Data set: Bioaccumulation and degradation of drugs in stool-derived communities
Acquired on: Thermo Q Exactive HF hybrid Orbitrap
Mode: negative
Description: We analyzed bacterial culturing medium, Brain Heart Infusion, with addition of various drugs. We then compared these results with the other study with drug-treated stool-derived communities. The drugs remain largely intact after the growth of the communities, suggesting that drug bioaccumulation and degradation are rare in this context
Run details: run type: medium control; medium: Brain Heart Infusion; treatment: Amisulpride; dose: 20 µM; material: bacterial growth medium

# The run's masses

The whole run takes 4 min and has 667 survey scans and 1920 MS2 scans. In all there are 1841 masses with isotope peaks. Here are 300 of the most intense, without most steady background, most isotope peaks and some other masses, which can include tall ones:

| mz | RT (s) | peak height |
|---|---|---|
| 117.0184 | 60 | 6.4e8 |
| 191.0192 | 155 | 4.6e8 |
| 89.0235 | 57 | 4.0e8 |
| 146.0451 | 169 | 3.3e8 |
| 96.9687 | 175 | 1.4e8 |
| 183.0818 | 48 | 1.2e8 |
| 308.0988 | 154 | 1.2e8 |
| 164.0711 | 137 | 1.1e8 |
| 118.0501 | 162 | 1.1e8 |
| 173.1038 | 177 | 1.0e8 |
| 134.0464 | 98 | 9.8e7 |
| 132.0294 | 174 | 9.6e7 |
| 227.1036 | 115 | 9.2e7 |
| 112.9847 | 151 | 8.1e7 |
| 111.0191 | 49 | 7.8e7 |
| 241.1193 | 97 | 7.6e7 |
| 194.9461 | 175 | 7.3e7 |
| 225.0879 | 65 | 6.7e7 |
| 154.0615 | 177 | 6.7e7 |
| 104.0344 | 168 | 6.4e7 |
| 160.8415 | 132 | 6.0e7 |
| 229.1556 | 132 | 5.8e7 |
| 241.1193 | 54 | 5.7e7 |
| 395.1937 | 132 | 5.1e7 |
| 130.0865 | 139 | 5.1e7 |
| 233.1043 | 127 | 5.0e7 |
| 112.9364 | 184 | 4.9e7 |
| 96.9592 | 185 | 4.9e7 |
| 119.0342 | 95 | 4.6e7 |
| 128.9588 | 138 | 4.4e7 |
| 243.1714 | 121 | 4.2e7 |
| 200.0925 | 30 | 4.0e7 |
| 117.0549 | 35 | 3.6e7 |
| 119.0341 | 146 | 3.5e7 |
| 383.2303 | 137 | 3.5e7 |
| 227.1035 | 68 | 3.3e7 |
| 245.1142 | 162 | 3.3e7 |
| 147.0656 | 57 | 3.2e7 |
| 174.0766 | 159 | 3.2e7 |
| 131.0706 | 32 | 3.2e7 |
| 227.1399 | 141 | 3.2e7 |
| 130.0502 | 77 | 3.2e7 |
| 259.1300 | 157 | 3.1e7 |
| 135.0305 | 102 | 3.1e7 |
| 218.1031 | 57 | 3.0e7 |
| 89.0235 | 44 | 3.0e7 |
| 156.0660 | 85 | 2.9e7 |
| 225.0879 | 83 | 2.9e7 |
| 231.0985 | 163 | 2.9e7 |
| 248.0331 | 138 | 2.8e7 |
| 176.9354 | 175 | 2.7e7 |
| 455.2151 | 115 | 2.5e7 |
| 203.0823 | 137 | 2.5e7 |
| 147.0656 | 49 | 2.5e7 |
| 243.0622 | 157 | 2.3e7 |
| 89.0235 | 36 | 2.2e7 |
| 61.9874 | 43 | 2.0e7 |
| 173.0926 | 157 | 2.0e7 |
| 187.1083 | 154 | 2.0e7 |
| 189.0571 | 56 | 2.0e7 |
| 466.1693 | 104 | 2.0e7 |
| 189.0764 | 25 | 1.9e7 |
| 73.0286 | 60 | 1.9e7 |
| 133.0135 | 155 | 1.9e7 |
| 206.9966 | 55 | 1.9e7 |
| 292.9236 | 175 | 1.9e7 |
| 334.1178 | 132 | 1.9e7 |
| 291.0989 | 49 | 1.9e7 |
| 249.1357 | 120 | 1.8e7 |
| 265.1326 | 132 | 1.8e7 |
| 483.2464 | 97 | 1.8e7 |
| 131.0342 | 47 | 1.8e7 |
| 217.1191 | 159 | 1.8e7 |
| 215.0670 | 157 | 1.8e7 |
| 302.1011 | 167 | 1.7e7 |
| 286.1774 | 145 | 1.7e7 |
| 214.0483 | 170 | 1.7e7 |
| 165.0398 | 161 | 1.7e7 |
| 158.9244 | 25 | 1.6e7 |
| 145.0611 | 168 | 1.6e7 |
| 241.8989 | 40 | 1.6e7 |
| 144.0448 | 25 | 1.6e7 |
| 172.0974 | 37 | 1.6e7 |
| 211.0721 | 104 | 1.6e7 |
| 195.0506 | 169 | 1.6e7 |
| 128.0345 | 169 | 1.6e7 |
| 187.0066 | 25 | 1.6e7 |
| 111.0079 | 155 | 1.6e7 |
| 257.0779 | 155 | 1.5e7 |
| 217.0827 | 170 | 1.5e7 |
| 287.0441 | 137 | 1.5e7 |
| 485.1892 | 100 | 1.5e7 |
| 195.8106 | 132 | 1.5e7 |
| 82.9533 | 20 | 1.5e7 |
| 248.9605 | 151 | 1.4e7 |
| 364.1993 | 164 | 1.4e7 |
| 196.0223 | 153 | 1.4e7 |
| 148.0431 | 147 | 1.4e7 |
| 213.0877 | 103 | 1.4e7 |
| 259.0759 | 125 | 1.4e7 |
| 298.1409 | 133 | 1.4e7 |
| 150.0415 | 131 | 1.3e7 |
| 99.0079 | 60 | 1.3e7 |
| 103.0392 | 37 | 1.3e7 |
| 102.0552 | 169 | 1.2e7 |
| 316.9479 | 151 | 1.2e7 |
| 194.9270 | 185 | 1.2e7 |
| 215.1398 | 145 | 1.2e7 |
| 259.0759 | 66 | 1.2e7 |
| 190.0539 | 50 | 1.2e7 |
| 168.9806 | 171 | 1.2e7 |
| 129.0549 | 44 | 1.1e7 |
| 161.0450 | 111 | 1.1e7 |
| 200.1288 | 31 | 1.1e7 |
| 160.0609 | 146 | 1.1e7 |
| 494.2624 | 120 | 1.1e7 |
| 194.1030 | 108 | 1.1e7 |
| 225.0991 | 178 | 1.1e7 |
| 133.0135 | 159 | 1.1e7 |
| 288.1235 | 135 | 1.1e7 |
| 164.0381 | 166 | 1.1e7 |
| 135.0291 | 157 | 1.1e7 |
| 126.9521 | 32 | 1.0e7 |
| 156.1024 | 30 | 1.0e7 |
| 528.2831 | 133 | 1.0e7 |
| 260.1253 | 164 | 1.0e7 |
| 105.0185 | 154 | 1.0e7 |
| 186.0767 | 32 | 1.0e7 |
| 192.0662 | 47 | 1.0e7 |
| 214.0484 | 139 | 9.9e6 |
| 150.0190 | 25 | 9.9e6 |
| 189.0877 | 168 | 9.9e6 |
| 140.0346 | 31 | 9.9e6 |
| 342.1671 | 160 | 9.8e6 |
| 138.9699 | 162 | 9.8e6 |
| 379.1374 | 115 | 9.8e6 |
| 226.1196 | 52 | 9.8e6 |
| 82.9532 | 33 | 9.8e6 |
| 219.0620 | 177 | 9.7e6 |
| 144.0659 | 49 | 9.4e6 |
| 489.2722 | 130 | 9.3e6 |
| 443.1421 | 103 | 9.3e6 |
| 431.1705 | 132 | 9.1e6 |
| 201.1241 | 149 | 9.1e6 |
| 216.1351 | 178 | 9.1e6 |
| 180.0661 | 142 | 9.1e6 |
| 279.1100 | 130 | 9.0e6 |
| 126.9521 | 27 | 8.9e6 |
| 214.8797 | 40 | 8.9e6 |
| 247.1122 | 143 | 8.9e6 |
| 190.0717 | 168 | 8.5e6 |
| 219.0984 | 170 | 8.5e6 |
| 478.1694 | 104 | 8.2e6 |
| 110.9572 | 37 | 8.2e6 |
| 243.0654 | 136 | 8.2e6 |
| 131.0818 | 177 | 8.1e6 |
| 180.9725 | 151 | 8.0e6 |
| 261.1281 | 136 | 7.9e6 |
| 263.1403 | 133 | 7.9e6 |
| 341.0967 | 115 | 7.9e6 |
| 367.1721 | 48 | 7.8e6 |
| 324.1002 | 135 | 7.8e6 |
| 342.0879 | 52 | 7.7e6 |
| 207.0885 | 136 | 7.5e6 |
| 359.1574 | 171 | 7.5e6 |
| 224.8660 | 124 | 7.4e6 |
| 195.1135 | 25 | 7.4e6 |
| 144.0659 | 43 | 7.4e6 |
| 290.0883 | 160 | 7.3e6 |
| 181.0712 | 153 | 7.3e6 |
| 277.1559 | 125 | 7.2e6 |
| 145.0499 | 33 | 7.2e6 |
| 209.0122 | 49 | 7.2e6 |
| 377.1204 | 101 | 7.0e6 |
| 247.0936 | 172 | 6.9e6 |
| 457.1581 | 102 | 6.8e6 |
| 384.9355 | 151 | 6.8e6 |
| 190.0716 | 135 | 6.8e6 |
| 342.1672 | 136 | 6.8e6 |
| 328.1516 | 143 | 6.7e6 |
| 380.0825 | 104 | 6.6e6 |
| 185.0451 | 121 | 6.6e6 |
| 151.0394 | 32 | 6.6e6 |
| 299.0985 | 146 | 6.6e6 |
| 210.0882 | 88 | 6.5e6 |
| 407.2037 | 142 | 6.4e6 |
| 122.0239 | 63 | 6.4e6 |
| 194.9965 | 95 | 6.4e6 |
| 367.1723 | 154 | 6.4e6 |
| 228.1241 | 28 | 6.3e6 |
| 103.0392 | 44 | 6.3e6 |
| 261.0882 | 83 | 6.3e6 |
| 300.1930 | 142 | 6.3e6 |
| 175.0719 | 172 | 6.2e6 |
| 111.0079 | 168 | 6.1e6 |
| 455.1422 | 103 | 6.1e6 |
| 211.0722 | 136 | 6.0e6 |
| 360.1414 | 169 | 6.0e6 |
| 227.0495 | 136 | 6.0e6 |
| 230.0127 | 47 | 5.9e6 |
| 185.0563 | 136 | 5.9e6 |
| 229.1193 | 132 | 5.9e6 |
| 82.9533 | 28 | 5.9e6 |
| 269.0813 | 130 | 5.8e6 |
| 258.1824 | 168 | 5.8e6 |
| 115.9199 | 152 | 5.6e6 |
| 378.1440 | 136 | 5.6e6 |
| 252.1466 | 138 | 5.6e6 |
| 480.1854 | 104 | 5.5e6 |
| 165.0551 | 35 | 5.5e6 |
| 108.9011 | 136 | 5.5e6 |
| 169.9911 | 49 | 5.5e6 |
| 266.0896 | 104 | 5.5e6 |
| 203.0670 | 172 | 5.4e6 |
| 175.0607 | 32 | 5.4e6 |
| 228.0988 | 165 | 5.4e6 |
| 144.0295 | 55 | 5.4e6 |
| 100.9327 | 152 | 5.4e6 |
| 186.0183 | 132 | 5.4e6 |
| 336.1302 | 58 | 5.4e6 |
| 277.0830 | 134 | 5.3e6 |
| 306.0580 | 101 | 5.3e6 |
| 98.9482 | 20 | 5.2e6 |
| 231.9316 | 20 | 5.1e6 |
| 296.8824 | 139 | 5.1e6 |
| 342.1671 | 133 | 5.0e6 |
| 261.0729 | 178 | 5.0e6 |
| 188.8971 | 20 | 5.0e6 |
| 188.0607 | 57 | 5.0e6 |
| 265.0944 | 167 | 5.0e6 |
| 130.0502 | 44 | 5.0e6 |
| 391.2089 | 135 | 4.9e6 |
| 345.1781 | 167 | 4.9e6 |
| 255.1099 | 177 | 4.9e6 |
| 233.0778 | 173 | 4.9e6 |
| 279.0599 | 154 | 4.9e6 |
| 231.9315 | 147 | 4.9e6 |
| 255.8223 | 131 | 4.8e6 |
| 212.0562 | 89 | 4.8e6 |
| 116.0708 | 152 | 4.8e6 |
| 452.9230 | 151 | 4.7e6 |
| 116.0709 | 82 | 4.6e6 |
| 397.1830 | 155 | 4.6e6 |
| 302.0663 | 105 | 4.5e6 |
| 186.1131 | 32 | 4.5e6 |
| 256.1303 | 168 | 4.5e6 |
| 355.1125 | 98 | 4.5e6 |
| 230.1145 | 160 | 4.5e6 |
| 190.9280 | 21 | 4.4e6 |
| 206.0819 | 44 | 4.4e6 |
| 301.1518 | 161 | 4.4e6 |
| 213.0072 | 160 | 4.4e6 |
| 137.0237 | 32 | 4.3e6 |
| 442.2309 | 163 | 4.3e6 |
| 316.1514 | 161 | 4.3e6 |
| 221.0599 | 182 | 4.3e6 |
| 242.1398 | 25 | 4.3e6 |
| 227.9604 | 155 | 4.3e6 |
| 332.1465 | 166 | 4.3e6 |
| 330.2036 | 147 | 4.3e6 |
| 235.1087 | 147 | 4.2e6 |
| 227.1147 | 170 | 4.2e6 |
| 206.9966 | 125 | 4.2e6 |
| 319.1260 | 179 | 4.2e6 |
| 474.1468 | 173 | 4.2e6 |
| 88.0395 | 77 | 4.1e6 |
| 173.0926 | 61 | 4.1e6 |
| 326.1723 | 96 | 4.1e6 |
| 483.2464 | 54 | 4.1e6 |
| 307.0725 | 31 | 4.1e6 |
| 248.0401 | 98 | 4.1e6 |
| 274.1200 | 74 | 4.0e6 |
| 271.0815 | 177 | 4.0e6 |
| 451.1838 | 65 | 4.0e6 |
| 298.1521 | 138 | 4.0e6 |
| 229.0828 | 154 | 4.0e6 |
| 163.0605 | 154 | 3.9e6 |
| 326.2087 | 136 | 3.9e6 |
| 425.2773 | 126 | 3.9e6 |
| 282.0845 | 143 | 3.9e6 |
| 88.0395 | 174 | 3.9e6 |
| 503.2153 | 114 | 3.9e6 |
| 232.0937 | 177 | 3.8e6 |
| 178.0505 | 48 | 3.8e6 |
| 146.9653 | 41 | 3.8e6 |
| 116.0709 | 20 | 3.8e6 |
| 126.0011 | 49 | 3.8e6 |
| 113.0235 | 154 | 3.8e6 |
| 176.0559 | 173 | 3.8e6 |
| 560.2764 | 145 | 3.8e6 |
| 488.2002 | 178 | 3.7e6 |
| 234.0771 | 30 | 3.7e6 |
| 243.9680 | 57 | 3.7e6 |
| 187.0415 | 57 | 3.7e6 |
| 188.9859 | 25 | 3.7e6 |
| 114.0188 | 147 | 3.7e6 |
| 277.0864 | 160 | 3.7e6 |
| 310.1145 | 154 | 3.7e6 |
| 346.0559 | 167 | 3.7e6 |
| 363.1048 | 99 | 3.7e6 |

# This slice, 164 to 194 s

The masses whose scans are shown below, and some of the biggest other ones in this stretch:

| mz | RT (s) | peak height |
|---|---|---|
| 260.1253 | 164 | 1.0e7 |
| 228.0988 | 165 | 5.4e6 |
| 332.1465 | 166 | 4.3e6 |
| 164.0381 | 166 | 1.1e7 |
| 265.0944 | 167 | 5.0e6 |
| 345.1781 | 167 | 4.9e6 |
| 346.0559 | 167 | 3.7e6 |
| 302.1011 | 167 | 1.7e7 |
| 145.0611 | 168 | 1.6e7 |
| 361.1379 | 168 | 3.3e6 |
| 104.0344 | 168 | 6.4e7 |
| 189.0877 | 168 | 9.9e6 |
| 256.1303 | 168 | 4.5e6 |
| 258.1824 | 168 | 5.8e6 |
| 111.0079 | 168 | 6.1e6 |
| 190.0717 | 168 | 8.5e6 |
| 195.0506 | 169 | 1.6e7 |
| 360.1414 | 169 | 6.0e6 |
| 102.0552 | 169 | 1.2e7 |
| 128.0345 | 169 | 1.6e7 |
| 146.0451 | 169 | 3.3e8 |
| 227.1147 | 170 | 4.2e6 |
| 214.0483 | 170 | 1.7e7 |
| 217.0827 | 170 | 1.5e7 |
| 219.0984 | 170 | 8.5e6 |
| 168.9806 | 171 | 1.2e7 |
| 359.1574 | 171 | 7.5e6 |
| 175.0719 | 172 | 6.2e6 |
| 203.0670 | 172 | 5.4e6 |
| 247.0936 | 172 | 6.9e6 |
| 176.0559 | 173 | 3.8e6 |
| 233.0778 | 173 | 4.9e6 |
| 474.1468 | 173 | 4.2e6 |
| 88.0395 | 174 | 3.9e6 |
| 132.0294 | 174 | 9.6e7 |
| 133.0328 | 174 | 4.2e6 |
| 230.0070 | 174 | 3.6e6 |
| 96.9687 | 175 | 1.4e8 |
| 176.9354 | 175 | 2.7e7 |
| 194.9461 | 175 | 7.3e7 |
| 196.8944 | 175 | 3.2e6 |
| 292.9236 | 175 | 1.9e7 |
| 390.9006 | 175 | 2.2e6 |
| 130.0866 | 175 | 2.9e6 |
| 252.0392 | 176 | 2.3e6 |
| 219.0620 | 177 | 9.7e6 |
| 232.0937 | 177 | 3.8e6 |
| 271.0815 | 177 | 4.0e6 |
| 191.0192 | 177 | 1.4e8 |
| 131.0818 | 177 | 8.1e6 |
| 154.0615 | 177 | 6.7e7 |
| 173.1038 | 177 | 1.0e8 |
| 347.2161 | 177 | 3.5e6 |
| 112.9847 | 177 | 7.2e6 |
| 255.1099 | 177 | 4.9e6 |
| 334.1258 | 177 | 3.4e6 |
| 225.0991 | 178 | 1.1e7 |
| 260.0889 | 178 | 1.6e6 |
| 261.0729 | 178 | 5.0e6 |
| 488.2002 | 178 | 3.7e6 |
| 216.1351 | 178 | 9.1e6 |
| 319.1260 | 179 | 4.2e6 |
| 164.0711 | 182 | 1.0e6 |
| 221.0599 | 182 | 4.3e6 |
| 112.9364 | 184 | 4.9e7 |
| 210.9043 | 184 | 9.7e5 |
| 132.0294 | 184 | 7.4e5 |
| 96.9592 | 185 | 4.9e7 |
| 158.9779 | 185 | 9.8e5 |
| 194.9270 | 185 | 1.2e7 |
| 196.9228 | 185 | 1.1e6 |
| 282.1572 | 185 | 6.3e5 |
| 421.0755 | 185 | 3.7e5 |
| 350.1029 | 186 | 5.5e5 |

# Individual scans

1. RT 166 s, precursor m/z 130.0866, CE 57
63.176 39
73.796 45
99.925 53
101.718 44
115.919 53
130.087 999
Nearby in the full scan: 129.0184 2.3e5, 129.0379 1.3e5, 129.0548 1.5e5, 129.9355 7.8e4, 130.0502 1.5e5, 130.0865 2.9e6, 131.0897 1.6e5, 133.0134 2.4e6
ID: Best ion formula, uncertain: C6H12NO2-. A better scan would help confirm this.

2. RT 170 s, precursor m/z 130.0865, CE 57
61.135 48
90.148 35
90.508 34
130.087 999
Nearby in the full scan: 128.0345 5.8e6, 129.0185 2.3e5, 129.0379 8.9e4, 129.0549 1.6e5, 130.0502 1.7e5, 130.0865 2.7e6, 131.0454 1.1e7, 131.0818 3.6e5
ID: Best ion formula, uncertain: C6H12NO2-. A better scan would help confirm this.

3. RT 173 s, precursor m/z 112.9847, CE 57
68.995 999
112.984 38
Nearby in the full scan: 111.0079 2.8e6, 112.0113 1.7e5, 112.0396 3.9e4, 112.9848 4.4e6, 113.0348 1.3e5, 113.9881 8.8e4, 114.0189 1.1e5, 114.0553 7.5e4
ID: Likely formula C2HF3O2 ([M-H]-, ion C2F3O2-). A better scan would help confirm this.
Fragment ions:
- 112.984 C2F3O2- precursor
- 68.995 CF3- (CO2 lost)
Possible structures for C2HF3O2 [M-H]- (probability):
- Trifluoroacetic acid, O=C(O)C(F)(F)F: 43%
- 2,2-difluoro-2-hydroxyacetyl fluoride, O=C(F)C(O)(F)F: 4%
- other: 53%

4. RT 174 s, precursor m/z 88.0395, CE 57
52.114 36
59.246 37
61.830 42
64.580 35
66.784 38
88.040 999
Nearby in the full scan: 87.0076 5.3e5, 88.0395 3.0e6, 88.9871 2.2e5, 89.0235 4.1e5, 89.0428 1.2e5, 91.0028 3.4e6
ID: Best ion formula, uncertain: C3H6NO2-. Possibly formed in the source.

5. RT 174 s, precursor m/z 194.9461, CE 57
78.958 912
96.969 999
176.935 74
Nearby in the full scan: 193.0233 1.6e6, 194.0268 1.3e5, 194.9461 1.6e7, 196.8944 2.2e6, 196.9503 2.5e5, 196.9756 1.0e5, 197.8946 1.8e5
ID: Likely inorganic or metal-containing ion.

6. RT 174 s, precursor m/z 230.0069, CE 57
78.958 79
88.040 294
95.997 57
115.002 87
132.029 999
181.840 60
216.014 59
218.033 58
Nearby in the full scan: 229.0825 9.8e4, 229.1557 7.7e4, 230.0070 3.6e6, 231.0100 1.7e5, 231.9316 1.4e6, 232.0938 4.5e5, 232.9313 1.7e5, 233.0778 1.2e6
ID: Likely formula C4H10NO8P ([M-H]-, ion C4H9NO8P-). Class: Carboxylic acids and derivatives.
Fragment ions:
- 132.029 C4H6NO4- (H3PO4 lost)
- 115.002 C4H3O4-
- 88.040 C3H6NO2- (CH3O6P lost)
- 78.958 O3P- (C4H9NO5 lost)
Possible structures for C4H10NO8P [M-H]- (probability):
- 2-amino-3,4-dihydroxy-4-phosphonooxybutanoic acid, NC(C(=O)O)C(O)C(O)OP(=O)(O)O: 28%
- NC(CC(O)(O)OP(=O)(O)O)C(=O)O (in silico): 8%
- other: 64%

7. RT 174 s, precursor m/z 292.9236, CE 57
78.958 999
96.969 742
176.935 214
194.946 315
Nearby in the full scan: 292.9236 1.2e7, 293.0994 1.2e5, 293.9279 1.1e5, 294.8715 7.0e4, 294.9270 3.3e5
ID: Likely inorganic or metal-containing ion.

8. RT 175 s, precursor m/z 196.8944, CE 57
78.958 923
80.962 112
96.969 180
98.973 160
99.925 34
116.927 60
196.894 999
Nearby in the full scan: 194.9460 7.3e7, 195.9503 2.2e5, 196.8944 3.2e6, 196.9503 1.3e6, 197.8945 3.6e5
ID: Likely inorganic or metal-containing ion.

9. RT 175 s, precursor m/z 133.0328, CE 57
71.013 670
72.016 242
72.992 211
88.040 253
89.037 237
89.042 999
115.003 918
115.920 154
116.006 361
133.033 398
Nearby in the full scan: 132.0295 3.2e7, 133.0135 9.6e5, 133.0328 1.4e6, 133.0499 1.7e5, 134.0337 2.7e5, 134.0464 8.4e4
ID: The ion is C4H6NO4-. Class: Carboxylic acids and derivatives. What was isolated is the M+1 isotope of that ion.

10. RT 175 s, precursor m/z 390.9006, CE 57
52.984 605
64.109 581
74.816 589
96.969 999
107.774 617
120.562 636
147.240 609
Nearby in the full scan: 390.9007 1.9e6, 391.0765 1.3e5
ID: Likely inorganic or metal-containing ion. A better scan would help confirm this.

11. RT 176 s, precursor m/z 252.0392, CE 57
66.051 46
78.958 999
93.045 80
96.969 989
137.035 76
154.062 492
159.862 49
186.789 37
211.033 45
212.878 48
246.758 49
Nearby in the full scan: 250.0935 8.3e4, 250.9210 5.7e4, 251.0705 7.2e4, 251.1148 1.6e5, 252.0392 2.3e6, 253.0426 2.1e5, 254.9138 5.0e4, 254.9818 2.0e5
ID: Best ion formula, uncertain: C6H11N3O6P-. Class: Carboxylic acids and derivatives.
Fragment ions:
- 154.062 C6H8N3O2- (H3PO4 lost)
- 96.969 H2O4P- (C6H9N3O2 lost)
- 93.045 C5H5N2- (CH6NO6P lost)
- 78.958 O3P- (C6H11N3O3 lost)

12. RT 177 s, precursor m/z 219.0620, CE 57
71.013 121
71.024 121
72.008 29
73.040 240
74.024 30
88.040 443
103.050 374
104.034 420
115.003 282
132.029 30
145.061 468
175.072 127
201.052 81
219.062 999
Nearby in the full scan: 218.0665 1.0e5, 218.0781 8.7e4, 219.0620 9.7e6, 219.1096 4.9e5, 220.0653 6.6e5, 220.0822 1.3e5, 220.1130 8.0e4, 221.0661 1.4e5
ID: [M-H]- of C7H12N2O6; a weak lead is H-ser-asp-oh, NC(CO)C(=O)NC(CC(=O)O)C(=O)O or something close to it. Class: Carboxylic acids and derivatives.
Fragment ions:
- 219.062 C7H11N2O6- precursor
- 201.052 C7H9N2O5- (H2O lost)
- 175.072 C6H11N2O4- (CO2 lost)
- 145.061 C5H9N2O3- (C2H2O3 lost)
- 132.029 C4H6NO4- (C3H5NO2 lost)
- 115.003 C4H3O4- (C3H8N2O2 lost)
- 104.034 C3H6NO3- (C4H5NO3 lost)
- 103.050 C3H7N2O2- (C4H4O4 lost)
- 88.040 C3H6NO2- (C4H5NO4 lost)
- 74.024 C2H4NO2- (C5H7NO4 lost)
- 73.040 C2H5N2O- (C5H6O5 lost)
- 72.008 C2H2NO2- (C5H9NO4 lost)
- 71.024 C2H3N2O- (C5H8O5 lost)
- 71.013 C3H3O2- (C4H8N2O4 lost)

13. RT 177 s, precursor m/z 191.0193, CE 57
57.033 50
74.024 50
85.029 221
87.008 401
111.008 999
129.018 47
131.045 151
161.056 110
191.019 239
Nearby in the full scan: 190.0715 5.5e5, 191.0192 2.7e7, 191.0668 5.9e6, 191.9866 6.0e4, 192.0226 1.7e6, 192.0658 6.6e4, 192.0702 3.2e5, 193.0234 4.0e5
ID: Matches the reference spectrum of Citric acid. Formula C6H8O7, ion [M-H]-, structure O=C(O)CC(O)(CC(=O)O)C(=O)O. Stereochemistry is not determined.
Fragment ions:
- 191.019 C6H7O7- precursor
- 129.018 C5H5O4- (CH2O3 lost)
- 111.008 C5H3O3- (CH4O4 lost)
- 87.008 C3H3O3- (C3H4O4 lost)
- 85.029 C4H5O2- (C2H2O5 lost)
- 57.033 C3H5O- (C3H2O6 lost)

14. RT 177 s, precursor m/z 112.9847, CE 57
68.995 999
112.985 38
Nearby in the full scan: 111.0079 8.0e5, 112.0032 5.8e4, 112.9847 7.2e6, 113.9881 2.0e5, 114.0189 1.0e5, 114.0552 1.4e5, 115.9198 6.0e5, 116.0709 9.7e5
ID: [M-H]- of C2HF3O2, probably Trifluoroacetic acid, O=C(O)C(F)(F)F. A better scan would help confirm this.
Fragment ions:
- 112.985 C2F3O2- precursor
- 68.995 CF3- (CO2 lost)
Possible structures for C2HF3O2 [M-H]- (probability):
- Trifluoroacetic acid, O=C(O)C(F)(F)F: 77%
- other: 23%

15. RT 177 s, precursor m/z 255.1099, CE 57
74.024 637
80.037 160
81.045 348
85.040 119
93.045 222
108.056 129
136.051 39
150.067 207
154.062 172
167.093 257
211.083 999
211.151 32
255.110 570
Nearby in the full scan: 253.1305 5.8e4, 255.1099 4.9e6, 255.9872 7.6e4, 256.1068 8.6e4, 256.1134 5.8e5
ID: The ion is C10H15N4O4-. Class: Carboxylic acids and derivatives.
Fragment ions:
- 255.110 C10H15N4O4- precursor
- 167.093 C7H11N4O- (C3H4O3 lost)
- 154.062 C6H8N3O2- (C4H7NO2 lost)
- 150.067 C7H8N3O- (C3H7NO3 lost)
- 108.056 C5H6N3- (C5H9NO4 lost)
- 93.045 C5H5N2- (C5H10N2O4 lost)
- 85.040 C3H5N2O- (C7H10N2O3 lost)
- 81.045 C4H5N2- (C6H10N2O4 lost)
- 74.024 C2H4NO2- (C8H11N3O2 lost)

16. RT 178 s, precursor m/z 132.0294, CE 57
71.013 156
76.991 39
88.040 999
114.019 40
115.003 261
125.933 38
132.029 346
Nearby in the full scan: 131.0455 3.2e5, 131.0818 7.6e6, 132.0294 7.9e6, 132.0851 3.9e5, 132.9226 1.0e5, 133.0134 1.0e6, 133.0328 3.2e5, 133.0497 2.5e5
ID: The ion is C4H6NO4-. Class: Carboxylic acids and derivatives. Possibly formed in the source.
Fragment ions:
- 132.029 C4H6NO4- precursor
- 115.003 C4H3O4- (NH3 lost)
- 114.019 C4H4NO3- (H2O lost)
- 88.040 C3H6NO2- (CO2 lost)
- 71.013 C3H3O2- (CH3NO2 lost)

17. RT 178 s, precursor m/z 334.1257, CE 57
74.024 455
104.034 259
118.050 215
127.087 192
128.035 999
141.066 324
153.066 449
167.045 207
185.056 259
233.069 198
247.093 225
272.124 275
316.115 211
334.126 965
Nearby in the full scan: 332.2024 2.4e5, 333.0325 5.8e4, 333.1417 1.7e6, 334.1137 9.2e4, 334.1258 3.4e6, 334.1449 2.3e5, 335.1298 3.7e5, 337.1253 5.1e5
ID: [M-H]- of C12H21N3O8; a weak lead is Thr-Glu-Ser, CC(O)C(N)C(=O)NC(CCC(=O)O)C(=O)NC(CO)C(=O)O or something close to it. Class: Polypeptides.
Fragment ions:
- 334.126 C12H20N3O8- precursor
- 316.115 C12H18N3O7- (H2O lost)
- 272.124 C11H18N3O5- (CH2O3 lost)
- 247.093 C9H15N2O6- (C3H5NO2 lost)
- 185.056 C7H9N2O4- (C5H11NO4 lost)
- 167.045 C7H7N2O3- (C5H13NO5 lost)
- 153.066 C7H9N2O2- (C5H11NO6 lost)
- 141.066 C6H9N2O2- (C6H11NO6 lost)
- 128.035 C5H6NO3-
- 127.087 C6H11N2O-
- 118.050 C4H8NO3-
- 104.034 C3H6NO3-
- 74.024 C2H4NO2-

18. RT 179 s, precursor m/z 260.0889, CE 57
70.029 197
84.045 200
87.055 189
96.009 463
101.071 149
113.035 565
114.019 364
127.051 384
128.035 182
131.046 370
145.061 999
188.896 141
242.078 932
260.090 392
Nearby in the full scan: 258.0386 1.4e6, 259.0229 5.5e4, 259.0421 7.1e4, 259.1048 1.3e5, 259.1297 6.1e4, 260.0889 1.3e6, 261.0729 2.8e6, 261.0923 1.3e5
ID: Likely formula C9H15N3O6 ([M-H]-, ion C9H14N3O6-). Class: Carboxylic acids and derivatives.
Fragment ions:
- 260.090 C9H14N3O6- precursor
- 242.078 C9H12N3O5- (H2O lost)
- 145.061 C5H9N2O3- (C4H5NO3 lost)
- 131.046 C4H7N2O3- (C5H7NO3 lost)
- 128.035 C5H6NO3- (C4H8N2O3 lost)
- 127.051 C5H7N2O2- (C4H7NO4 lost)
- 114.019 C4H4NO3- (C5H10N2O3 lost)
- 113.035 C4H5N2O2- (C5H9NO4 lost)
- 101.071 C4H9N2O- (C5H5NO5 lost)
- 96.009 C4H2NO2- (C5H12N2O4 lost)
- 87.055 C3H7N2O- (C6H7NO5 lost)
- 84.045 C4H6NO- (C5H8N2O5 lost)
- 70.029 C3H4NO- (C6H10N2O5 lost)
Possible structures for C9H15N3O6 [M-H]- (probability):
- aspartylglutamine, NC(=O)CCC(NC(=O)C(N)CC(=O)O)C(=O)O: 29%
- glu-asn, NC(=O)CC(NC(=O)C(N)CCC(=O)O)C(=O)O: 13%
- other: 58%

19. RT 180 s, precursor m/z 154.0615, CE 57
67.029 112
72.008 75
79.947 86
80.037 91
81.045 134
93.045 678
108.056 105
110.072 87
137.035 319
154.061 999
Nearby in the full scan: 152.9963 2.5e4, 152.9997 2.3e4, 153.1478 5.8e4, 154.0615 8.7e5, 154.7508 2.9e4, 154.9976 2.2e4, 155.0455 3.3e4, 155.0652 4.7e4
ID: Level 2: histidine | C6H9N3O2 | [M-H]- | NC(Cc1cnc[nH]1)C(=O)O.
Fragment ions:
- 154.061 C6H8N3O2- precursor
- 137.035 C6H5N2O2- (NH3 lost)
- 110.072 C5H8N3- (CO2 lost)
- 108.056 C5H6N3- (CH2O2 lost)
- 93.045 C5H5N2- (CH3NO2 lost)
- 81.045 C4H5N2- (piece *Cc1cnc[nH]1)
- 72.008 C2H2NO2- (C4H6N2 lost)
- 67.029 C3H3N2- (C3H5NO2 lost)

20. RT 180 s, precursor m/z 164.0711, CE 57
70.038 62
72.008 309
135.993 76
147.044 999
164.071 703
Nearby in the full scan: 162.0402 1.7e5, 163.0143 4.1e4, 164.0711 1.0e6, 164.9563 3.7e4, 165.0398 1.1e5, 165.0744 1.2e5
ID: Likely formula C9H11NO2 ([M-H]-, ion C9H10NO2-).
Fragment ions:
- 164.071 C9H10NO2- precursor
- 147.044 C9H7O2- (NH3 lost)
- 72.008 C2H2NO2- (C7H8 lost)
Possible structures for C9H11NO2 [M-H]- (probability):
- Phenylalanine, NC(Cc1ccccc1)C(=O)O: 16%
- other: 84%

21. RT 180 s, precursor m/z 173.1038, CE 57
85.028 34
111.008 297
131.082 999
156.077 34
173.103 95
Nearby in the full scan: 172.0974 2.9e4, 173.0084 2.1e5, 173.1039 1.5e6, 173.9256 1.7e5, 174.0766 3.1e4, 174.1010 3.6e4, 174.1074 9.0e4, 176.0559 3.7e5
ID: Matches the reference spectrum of Arginine. Formula C6H14N4O2, ion [M-H]-, structure N=C(N)NCCCC(N)C(=O)O. Isomers are not excluded. Class: Organic acids and derivatives / Carboxylic acids and derivatives.
Fragment ions:
- 173.103 C6H13N4O2- precursor
- 156.077 C6H10N3O2- (NH3 lost)
- 131.082 C5H11N2O2- (CH2N2 lost)
- 85.028 C4H5O2- (C2H8N4 lost)

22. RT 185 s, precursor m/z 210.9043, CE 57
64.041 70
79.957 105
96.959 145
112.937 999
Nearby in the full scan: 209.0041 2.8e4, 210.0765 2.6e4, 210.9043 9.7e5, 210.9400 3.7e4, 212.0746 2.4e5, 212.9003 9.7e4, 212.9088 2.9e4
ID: Likely inorganic or metal-containing ion.

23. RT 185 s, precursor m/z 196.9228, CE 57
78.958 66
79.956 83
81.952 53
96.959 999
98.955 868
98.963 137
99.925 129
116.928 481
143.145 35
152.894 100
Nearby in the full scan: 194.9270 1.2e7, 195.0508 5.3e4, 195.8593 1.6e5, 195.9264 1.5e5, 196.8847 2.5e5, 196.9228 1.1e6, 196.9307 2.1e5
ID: Likely inorganic or metal-containing ion.

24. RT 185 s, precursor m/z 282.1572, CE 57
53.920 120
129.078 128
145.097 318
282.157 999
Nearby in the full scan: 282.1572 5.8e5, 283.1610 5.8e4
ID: Likely formula C12H21N5O3 ([M-H]-, ion C12H20N5O3-). Class: Carboxylic acids and derivatives. A better scan would help confirm this.
Fragment ions:
- 282.157 C12H20N5O3- precursor
- 145.097 C6H13N2O2- (C6H7N3O lost)
- 129.078 C4H9N4O- (C8H11NO2 lost)
Possible structures for C12H21N5O3 [M-H]- (probability):
- Histidinyl-Lysine, NCCCCC(NC(=O)C(N)Cc1c[nH]cn1)C(=O)O: 10%
- lysylhistidine, NCCCCC(N)C(=O)NC(Cc1cnc[nH]1)C(=O)O: 5%
- NC(CCCCNC(=O)C(N)Cc1cnc[nH]1)C(=O)O (in silico): 3%
- other: 82%

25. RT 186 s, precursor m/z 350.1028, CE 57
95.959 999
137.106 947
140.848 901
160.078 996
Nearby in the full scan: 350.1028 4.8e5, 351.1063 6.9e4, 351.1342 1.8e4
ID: Best ion formula, uncertain: C20H16NO5-. A better scan would help confirm this. Some main peaks are unassigned, so the spectrum may be mixed.

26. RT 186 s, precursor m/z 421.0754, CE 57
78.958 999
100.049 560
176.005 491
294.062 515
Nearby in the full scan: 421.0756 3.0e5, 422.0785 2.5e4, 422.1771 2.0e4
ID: The ion is C12H22O14P-. A better scan would help confirm this.

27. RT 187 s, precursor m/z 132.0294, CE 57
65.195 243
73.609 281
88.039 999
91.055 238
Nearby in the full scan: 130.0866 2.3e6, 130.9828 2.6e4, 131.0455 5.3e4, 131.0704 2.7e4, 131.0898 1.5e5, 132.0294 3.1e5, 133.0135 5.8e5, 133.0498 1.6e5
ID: Likely formula C4H7NO4 ([M-H]-, ion C4H6NO4-). A better scan would help confirm this.
Fragment ions:
- 88.039 C3H6NO2- (CO2 lost)
Possible structures for C4H7NO4 [M-H]- (probability):
- Aspartic acid, NC(CC(=O)O)C(=O)O: 43%
- Iminodiacetic acid, O=C(O)CNCC(=O)O: 9%
- other: 48%

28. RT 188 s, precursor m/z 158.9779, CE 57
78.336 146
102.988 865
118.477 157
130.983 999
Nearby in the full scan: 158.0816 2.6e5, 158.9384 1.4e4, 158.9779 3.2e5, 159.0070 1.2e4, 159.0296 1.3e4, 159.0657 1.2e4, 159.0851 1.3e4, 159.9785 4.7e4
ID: Reads as magnesium adduct ion (MgC3H3O6-). A better scan would help confirm this.

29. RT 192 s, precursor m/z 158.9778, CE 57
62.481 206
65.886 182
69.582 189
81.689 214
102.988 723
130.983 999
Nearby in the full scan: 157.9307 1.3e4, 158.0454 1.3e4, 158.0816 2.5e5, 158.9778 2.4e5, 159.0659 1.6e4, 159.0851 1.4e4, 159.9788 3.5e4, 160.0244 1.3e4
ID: Reads as magnesium adduct ion (MgC3H3O6-). A better scan would help confirm this.

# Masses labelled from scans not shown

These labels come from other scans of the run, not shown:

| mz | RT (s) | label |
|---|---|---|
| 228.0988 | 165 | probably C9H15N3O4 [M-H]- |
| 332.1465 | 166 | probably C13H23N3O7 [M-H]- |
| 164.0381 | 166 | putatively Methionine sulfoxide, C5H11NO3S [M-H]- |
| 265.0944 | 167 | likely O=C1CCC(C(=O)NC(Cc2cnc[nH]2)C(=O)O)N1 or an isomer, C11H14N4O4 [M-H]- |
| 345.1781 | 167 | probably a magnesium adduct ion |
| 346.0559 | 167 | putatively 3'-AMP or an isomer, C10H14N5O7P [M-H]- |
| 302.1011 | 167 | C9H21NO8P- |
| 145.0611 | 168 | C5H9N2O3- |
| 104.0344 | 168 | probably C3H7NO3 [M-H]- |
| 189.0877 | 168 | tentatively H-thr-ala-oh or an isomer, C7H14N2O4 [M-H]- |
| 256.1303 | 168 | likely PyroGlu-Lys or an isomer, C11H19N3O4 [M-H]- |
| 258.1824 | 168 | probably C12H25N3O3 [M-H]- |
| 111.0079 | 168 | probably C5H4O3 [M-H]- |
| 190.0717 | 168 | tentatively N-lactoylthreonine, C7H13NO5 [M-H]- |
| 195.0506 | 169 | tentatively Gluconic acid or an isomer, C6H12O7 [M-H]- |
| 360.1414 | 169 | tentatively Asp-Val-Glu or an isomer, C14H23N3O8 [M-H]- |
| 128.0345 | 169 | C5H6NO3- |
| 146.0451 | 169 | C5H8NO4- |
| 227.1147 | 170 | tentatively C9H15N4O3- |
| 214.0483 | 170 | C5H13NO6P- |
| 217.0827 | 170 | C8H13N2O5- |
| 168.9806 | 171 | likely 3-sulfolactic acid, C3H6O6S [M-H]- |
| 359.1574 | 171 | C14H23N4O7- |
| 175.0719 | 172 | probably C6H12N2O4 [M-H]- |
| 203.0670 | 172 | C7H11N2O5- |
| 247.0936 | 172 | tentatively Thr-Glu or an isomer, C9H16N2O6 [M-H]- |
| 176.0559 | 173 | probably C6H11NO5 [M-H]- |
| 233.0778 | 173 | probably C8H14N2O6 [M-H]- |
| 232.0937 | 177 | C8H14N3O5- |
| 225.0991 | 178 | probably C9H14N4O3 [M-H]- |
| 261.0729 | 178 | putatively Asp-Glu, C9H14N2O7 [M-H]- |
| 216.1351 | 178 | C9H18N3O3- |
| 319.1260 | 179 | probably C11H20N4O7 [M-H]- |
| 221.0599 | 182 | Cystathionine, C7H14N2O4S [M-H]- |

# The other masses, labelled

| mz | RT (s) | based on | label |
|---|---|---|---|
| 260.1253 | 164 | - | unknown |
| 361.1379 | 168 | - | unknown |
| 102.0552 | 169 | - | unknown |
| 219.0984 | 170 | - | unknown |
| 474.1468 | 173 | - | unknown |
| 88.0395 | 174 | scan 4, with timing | C3H6NO2-, probably an in-source fragment of the molecule that gives 230.0070 (C4H10NO8P) |
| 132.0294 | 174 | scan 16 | C4H6NO4- |
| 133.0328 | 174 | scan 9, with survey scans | probably an isotope peak of 132.0294 |
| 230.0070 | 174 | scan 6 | probably C4H10NO8P [M-H]- |
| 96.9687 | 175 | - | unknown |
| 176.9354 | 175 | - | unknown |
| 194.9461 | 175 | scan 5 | probably an inorganic or metal-containing ion |
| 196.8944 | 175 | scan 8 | probably an inorganic or metal-containing ion |
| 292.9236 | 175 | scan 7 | probably an inorganic or metal-containing ion |
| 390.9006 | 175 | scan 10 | probably an inorganic or metal-containing ion |
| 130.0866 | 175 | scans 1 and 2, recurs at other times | tentatively C6H12NO2- (perhaps background, or a peak's tail) |
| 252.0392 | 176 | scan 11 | tentatively C6H11N3O6P- |
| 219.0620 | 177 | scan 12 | tentatively H-ser-asp-oh or an isomer, C7H12N2O6 [M-H]- |
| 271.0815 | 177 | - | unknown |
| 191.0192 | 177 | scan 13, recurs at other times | putatively Citric acid, C6H8O7 [M-H]- (perhaps background, or a peak's tail) |
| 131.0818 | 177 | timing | probably an in-source fragment of the molecule that gives 173.1038 (putatively Arginine) |
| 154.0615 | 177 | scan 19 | putatively histidine, C6H9N3O2 [M-H]- |
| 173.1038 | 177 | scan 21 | putatively Arginine, C6H14N4O2 [M-H]- |
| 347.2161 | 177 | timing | probably [2M-H]- of the molecule that gives 173.1038 (putatively Arginine) |
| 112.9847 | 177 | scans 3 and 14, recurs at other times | likely Trifluoroacetic acid, C2HF3O2 [M-H]-, usually a lab contaminant (perhaps background, or a peak's tail) |
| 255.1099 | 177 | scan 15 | C10H15N4O4- |
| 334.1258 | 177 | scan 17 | tentatively Thr-Glu-Ser or an isomer, C12H21N3O8 [M-H]- |
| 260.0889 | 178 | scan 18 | probably C9H15N3O6 [M-H]- |
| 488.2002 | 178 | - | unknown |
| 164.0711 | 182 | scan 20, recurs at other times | probably C9H11NO2 [M-H]- (perhaps background, or a peak's tail) |
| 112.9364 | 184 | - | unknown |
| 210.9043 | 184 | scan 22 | probably an inorganic or metal-containing ion |
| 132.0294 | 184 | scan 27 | probably C4H7NO4 [M-H]- |
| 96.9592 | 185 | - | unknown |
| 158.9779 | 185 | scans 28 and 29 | probably a magnesium adduct ion |
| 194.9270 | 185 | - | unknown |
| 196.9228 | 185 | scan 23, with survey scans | probably an isotope peak of 194.9270 |
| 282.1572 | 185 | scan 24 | probably C12H21N5O3 [M-H]- |
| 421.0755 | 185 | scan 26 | probably C12H22O14P- |
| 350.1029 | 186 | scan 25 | tentatively C20H16NO5- (the spectrum may be mixed) |

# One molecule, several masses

- At 174 s, 2 masses probably come from one molecule, C4H10NO8P: 230.0070 [M-H]- and 88.0395 fragment.
- At 177 s, 3 masses probably come from one molecule, putatively Arginine (C6H14N4O2): 173.1038 [M-H]-, 347.2161 [2M-H]- and 131.0818 fragment.